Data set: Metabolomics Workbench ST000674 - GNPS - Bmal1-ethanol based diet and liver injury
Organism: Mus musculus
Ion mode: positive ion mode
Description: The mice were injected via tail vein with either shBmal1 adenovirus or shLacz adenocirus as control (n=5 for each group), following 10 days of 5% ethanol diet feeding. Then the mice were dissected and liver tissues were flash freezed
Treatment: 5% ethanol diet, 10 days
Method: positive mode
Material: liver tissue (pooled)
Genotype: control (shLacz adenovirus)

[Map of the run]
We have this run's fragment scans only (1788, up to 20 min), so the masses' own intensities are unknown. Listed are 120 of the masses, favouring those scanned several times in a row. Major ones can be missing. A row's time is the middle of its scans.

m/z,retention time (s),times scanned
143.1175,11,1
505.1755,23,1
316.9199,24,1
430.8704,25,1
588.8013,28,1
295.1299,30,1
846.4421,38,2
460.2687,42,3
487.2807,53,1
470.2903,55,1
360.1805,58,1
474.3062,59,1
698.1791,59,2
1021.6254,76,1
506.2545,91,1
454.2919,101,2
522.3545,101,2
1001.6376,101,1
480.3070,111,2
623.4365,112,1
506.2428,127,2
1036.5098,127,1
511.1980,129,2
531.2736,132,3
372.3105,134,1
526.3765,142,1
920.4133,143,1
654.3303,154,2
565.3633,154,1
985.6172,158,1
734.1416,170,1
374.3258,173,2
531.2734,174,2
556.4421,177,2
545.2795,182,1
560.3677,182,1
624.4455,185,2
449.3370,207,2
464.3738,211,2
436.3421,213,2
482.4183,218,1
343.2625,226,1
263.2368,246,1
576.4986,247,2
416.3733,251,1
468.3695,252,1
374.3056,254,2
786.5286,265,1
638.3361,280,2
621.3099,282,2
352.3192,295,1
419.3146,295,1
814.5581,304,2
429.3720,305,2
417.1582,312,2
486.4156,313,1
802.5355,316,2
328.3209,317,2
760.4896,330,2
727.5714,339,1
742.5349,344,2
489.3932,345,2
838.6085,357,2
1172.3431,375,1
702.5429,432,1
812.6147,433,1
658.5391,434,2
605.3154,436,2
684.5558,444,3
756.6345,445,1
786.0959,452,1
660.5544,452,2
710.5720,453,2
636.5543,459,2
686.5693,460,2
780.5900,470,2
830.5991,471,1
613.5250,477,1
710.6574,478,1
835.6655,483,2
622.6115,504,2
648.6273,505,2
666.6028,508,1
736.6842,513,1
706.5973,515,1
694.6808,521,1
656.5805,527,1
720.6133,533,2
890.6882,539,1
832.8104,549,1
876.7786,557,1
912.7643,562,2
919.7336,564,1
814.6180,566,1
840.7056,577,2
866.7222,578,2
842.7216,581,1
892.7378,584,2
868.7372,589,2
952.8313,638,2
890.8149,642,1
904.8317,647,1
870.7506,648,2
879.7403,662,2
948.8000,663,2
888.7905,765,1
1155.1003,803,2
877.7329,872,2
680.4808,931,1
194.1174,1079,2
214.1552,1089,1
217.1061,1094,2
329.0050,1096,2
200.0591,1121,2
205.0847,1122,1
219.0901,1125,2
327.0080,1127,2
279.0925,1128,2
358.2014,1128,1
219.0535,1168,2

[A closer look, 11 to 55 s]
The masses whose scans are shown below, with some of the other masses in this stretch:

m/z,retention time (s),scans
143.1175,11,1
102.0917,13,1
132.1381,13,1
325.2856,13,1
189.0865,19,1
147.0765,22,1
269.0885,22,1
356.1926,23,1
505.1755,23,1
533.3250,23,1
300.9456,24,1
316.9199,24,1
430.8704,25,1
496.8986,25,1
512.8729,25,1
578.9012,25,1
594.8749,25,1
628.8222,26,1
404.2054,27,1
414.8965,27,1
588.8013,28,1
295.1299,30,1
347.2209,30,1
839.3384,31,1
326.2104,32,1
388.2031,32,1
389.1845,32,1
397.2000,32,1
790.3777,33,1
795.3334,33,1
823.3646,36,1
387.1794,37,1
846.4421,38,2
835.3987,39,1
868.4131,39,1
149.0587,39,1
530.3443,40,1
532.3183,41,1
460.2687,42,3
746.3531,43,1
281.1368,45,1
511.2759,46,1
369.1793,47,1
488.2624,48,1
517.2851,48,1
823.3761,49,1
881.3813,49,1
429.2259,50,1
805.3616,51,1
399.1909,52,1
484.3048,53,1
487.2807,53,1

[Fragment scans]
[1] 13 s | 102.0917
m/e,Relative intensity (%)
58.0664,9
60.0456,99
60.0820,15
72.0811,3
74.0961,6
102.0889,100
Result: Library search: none. No formula scored well. Neutral losses: C2H2O to 60.0820, C3H6 to 60.0456. Fragments with one fitting formula: 74.0961 C4H12N+.

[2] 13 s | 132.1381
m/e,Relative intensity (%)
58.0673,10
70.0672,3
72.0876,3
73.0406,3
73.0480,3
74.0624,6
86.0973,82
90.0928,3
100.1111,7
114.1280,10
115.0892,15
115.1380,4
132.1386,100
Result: Likely formula C7H17NO ([M+H]+, ion C7H18NO+). Likely class: Organonitrogen compounds.
Annotated peaks: m/z 86.0973 C5H12N+ loss of C2H6O; m/z 100.1111 C6H14N+ loss of CH4O; m/z 114.1280 C7H16N+ loss of H2O; m/z 132.1386 C7H18NO+ (precursor)

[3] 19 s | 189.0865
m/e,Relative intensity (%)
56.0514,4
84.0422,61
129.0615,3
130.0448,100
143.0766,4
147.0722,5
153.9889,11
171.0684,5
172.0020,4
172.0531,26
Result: Ion formula probably C7H13N2O4+. This spectrum alone may not be enough to confirm it. Much of the strong signal is not assigned to this ion.

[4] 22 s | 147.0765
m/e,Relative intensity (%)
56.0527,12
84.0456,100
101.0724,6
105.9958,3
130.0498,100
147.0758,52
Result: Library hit: Glutamine; C5H10N2O3; [M+H]+; NC(=O)CCC(N)C(=O)O. Belongs to Carboxylic acids and derivatives.
Annotated peaks: m/z 130.0498 C5H8NO3+ loss of NH3; m/z 147.0758 C5H11N2O3+ (precursor)

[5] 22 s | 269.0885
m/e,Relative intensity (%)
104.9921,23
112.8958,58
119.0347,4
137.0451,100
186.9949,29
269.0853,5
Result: C10H12N4O5, seen as [M+H]+; assigned to Inosine, O=c1nc[nH]c2c1ncn2C1OC(CO)C(O)C1O. Likely class: Purine nucleosides.
Ranked candidates for C10H12N4O5 [M+H]+: 0.91 Inosine, O=c1nc[nH]c2c1ncn2C1OC(CO)C(O)C1O; 0.09 other

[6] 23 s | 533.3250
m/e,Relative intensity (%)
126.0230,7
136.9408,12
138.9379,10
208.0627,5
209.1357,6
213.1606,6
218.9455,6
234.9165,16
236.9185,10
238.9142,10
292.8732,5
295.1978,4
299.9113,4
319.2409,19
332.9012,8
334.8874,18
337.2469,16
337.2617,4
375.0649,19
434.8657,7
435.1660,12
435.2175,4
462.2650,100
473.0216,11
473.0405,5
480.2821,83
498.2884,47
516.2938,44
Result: Ion formula probably C26H49N2O7S+. Another ion of the same compound would help confirm this.

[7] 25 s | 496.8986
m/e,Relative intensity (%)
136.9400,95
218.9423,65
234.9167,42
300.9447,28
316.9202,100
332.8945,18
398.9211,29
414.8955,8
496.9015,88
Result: Likely inorganic or metal-containing ion.

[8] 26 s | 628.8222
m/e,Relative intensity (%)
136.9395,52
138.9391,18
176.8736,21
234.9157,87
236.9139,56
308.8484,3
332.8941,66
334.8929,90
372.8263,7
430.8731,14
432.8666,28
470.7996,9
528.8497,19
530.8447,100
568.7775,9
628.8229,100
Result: Likely inorganic or metal-containing ion.

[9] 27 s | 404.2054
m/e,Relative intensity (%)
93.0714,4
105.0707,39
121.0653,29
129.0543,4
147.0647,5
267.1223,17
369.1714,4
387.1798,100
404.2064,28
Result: Likely formula C22H26O6 ([M+NH4]+, ion C22H30NO6+).
Ranked candidates for C22H26O6 [M+NH4]+: 0.47 Cc1ccc(C2OC3COC(c4ccc(C)cc4)OC3C(C(O)CO)O2)cc1; 0.06 Cc1cccc(C2OC3COC(c4cccc(C)c4)OC3C(C(O)CO)O2)c1; 0.05 Cc1ccccc1C1OC2COC(c3ccccc3C)OC2C(C(O)CO)O1; 0.04 Cc1ccc(C2OCC(C3OC(c4ccc(C)cc4)OC3C(O)CO)O2)cc1; 0.38 other
Annotated peaks: m/z 105.0707 C8H9+; m/z 121.0653 C8H9O+; m/z 129.0543 C6H9O3+; m/z 147.0647 C6H11O4+; m/z 267.1223 C14H19O5+; m/z 387.1798 C22H27O6+ loss of NH3; m/z 404.2064 C22H30NO6+ (precursor)

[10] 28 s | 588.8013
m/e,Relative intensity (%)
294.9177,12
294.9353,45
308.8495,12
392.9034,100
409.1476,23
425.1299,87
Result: Likely inorganic or metal-containing ion. A better scan would help confirm this.

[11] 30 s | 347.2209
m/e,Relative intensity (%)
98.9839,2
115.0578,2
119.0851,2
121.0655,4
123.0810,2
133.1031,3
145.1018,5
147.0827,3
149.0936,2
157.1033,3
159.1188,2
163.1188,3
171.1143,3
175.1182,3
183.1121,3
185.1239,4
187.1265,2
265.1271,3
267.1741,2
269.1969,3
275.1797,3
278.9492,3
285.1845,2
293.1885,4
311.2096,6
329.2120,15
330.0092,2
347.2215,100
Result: Composition C21H31O4+; not identified further.

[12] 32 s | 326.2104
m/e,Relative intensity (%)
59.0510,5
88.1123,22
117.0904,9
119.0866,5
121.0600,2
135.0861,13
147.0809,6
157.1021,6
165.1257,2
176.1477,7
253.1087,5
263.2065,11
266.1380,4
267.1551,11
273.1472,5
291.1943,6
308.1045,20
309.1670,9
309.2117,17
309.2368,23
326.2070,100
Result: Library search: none. No formula scored well. Fragments with one fitting formula: 157.1021 C12H13+, 119.0866 C9H11+, 88.1123 C5H14N+.

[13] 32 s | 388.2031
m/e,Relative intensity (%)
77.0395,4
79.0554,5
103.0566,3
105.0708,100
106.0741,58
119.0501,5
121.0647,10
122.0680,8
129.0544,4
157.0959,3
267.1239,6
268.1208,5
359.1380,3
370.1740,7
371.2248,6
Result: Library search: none. No formula scored well. Fragments with one fitting formula: 105.0708 C8H9+, 79.0554 C6H7+.

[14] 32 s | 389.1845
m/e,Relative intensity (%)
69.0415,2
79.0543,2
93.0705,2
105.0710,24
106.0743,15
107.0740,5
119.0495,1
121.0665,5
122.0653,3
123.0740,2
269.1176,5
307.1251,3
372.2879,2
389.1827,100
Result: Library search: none. No formula scored well. Fragments with one fitting formula: 105.0710 C8H9+, 93.0705 C7H9+, 79.0543 C6H7+.

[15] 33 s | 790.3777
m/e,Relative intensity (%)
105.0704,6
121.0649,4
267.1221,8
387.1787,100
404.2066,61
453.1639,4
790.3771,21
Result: Composition C44H56NO12+; not identified further. Another ion of the same compound would help confirm this.
Annotated peaks: m/z 105.0704 C8H9+; m/z 267.1221 C14H19O5+; m/z 387.1787 C22H27O6+; m/z 404.2066 C22H30NO6+; m/z 790.3771 C44H56NO12+ (precursor)

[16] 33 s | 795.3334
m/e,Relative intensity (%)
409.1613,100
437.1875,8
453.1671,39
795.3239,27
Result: Composition C44H52NaO12+; not identified further.

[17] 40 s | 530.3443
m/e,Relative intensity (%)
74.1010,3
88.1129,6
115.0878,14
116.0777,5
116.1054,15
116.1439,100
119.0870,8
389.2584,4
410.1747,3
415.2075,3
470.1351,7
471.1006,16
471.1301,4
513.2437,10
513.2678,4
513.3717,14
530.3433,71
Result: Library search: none. No formula scored well. Fragments with one fitting formula: 116.1439 C7H18N+, 115.0878 C5H11N2O+, 88.1129 C5H14N+.

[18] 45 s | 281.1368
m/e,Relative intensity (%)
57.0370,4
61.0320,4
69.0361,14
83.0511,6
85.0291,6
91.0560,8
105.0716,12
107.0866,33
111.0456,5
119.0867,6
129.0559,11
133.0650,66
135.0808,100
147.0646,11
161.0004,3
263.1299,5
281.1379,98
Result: Composition C15H21O5+; not identified further.
Annotated peaks: m/z 85.0291 C4H5O2+; m/z 107.0866 C8H11+; m/z 119.0867 C9H11+; m/z 133.0650 C9H9O+; m/z 135.0808 C9H11O+; m/z 147.0646 C6H11O4+; m/z 281.1379 C15H21O5+ (precursor)

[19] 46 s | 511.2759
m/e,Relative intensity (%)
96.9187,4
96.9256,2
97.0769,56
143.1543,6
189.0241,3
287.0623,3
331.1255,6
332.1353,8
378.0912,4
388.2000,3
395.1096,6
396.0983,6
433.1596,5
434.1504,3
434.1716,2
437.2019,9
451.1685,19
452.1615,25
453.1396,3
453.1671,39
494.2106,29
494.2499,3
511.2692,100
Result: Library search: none. No formula scored well. Fragments with one fitting formula: 143.1543 C8H19N2+, 97.0769 C5H9N2+.

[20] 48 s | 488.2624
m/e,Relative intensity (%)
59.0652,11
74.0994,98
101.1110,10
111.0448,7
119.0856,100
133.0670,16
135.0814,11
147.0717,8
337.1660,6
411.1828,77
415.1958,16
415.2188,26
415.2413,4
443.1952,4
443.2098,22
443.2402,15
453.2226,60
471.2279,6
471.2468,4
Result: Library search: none. No formula scored well. Neutral losses: CH3NO to 443.2402. Fragments with one fitting formula: 135.0814 C9H11O+, 119.0856 C9H11+, 111.0448 C6H7O2+.

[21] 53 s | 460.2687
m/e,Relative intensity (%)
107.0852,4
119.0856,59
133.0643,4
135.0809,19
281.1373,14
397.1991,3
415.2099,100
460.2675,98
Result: Ion formula probably C26H38NO6+.
Annotated peaks: m/z 119.0856 C9H11+; m/z 135.0809 C9H11O+; m/z 281.1373 C15H21O5+; m/z 415.2099 C24H31O6+ loss of C2H7N; m/z 460.2675 C26H38NO6+ (precursor)

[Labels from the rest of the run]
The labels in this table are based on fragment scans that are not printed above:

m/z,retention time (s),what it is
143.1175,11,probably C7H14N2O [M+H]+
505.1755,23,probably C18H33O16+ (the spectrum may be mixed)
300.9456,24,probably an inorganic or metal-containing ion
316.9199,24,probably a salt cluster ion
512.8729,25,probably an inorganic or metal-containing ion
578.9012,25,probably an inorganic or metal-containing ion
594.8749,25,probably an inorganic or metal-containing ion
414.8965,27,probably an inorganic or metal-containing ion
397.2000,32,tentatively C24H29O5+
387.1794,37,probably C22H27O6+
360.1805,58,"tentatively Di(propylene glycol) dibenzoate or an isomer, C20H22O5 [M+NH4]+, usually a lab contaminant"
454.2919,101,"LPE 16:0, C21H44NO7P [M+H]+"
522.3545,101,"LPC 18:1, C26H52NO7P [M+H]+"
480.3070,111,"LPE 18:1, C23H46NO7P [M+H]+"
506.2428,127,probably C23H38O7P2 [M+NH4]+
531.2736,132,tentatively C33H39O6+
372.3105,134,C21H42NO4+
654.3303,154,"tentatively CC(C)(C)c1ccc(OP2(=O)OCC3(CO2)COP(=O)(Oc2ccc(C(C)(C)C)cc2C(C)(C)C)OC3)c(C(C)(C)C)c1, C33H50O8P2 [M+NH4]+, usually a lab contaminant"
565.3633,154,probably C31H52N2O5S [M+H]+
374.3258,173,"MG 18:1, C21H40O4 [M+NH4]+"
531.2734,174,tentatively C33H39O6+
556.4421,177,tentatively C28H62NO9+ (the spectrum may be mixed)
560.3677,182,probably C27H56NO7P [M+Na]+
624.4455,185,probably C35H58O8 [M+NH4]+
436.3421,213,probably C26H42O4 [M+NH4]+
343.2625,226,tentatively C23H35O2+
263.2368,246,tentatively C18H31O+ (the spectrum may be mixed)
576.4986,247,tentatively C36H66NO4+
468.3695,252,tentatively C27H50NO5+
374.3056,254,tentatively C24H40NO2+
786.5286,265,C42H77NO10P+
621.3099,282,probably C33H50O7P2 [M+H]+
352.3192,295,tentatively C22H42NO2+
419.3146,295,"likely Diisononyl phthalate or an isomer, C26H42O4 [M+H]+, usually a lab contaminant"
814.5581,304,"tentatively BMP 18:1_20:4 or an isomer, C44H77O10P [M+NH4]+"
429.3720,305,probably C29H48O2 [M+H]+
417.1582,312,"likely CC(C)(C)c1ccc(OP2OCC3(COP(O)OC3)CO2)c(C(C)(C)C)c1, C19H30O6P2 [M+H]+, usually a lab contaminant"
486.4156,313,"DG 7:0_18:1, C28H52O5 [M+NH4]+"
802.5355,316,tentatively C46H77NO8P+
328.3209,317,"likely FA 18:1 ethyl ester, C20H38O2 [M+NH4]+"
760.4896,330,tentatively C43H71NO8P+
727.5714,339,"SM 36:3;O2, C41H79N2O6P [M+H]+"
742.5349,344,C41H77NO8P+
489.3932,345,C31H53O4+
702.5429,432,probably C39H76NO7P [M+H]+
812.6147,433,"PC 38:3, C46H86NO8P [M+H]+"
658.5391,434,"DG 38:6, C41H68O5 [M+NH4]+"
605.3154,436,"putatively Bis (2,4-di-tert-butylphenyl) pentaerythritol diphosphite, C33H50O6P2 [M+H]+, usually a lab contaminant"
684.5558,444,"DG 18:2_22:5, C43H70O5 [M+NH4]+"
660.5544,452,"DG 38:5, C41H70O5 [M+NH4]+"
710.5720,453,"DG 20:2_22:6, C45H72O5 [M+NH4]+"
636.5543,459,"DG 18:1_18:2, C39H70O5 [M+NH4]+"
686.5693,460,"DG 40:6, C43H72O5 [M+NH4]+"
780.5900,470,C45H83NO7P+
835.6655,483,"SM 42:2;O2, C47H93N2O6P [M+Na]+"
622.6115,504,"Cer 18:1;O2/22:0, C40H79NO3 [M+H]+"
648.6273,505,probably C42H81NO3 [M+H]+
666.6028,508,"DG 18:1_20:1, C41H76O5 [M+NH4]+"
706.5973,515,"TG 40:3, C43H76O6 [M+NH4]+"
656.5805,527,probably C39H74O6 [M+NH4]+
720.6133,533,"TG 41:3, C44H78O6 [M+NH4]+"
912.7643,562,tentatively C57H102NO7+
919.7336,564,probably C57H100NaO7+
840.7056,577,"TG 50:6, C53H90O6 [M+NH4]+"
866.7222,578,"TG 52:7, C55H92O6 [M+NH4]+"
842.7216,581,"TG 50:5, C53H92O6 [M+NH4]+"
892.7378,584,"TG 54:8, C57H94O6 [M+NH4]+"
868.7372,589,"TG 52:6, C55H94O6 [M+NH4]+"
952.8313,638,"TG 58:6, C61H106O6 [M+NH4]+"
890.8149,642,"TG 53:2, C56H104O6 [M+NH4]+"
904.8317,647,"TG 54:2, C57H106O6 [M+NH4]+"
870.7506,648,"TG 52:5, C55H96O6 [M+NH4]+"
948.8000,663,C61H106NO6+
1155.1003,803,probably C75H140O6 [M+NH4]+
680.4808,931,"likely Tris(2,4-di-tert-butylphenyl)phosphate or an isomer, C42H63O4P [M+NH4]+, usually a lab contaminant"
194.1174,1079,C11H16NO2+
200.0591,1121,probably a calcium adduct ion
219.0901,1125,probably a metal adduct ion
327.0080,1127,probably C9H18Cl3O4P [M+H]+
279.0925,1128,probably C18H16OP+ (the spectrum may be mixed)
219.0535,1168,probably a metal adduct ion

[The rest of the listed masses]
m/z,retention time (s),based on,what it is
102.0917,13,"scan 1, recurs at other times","unassigned (perhaps background, or a peak's tail)"
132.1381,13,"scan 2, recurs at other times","probably C7H17NO [M+H]+ (perhaps background, or a peak's tail)"
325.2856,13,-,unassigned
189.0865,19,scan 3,tentatively C7H13N2O4+ (the spectrum may be mixed)
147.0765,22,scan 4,"putatively Glutamine, C5H10N2O3 [M+H]+"
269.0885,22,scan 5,"Inosine, C10H12N4O5 [M+H]+"
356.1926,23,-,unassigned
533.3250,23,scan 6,tentatively C26H49N2O7S+
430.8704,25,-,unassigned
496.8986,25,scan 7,probably an inorganic or metal-containing ion
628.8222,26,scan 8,probably an inorganic or metal-containing ion
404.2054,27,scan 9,probably C22H26O6 [M+NH4]+
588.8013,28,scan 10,probably an inorganic or metal-containing ion
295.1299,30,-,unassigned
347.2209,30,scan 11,probably C21H31O4+
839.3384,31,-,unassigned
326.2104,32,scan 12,unassigned
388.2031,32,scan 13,unassigned
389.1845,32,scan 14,unassigned
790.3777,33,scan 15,probably C44H56NO12+
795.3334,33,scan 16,C44H52NaO12+
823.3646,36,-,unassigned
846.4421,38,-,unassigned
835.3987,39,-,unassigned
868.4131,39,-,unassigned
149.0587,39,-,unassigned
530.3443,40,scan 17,unassigned
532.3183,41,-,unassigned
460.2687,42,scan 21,tentatively C26H38NO6+
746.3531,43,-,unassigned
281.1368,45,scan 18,C15H21O5+
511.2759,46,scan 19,unassigned
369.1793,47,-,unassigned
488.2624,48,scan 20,unassigned
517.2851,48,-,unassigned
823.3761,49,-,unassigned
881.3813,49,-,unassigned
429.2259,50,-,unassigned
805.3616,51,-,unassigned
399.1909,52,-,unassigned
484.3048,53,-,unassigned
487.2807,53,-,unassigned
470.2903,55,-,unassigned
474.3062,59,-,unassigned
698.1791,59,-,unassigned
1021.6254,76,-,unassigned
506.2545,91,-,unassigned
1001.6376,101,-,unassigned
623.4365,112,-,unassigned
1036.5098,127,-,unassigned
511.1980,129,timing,probably [M+Na]+ of the molecule that gives 506.2428 (C23H38O7P2)
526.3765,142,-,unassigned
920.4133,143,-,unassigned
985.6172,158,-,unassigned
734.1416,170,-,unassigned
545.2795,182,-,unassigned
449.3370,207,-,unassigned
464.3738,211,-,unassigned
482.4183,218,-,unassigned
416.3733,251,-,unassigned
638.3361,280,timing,probably [M+NH4]+ of the molecule that gives 621.3099 (C33H50O7P2)
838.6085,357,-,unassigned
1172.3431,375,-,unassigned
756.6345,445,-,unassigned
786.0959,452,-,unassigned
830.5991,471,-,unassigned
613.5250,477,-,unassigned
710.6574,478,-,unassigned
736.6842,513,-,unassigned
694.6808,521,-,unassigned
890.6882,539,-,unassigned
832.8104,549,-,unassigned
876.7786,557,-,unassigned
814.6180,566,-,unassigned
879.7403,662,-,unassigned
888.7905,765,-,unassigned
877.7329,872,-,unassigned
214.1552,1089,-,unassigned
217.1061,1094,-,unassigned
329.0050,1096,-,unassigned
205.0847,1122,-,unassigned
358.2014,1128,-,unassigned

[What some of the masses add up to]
- At 127 s, 2 masses probably come from one molecule, C23H38O7P2: 506.2428 [M+NH4]+ and 511.1980 [M+Na]+.
- At 282 s, 2 masses probably come from one molecule, C33H50O7P2: 621.3099 [M+H]+ and 638.3361 [M+NH4]+.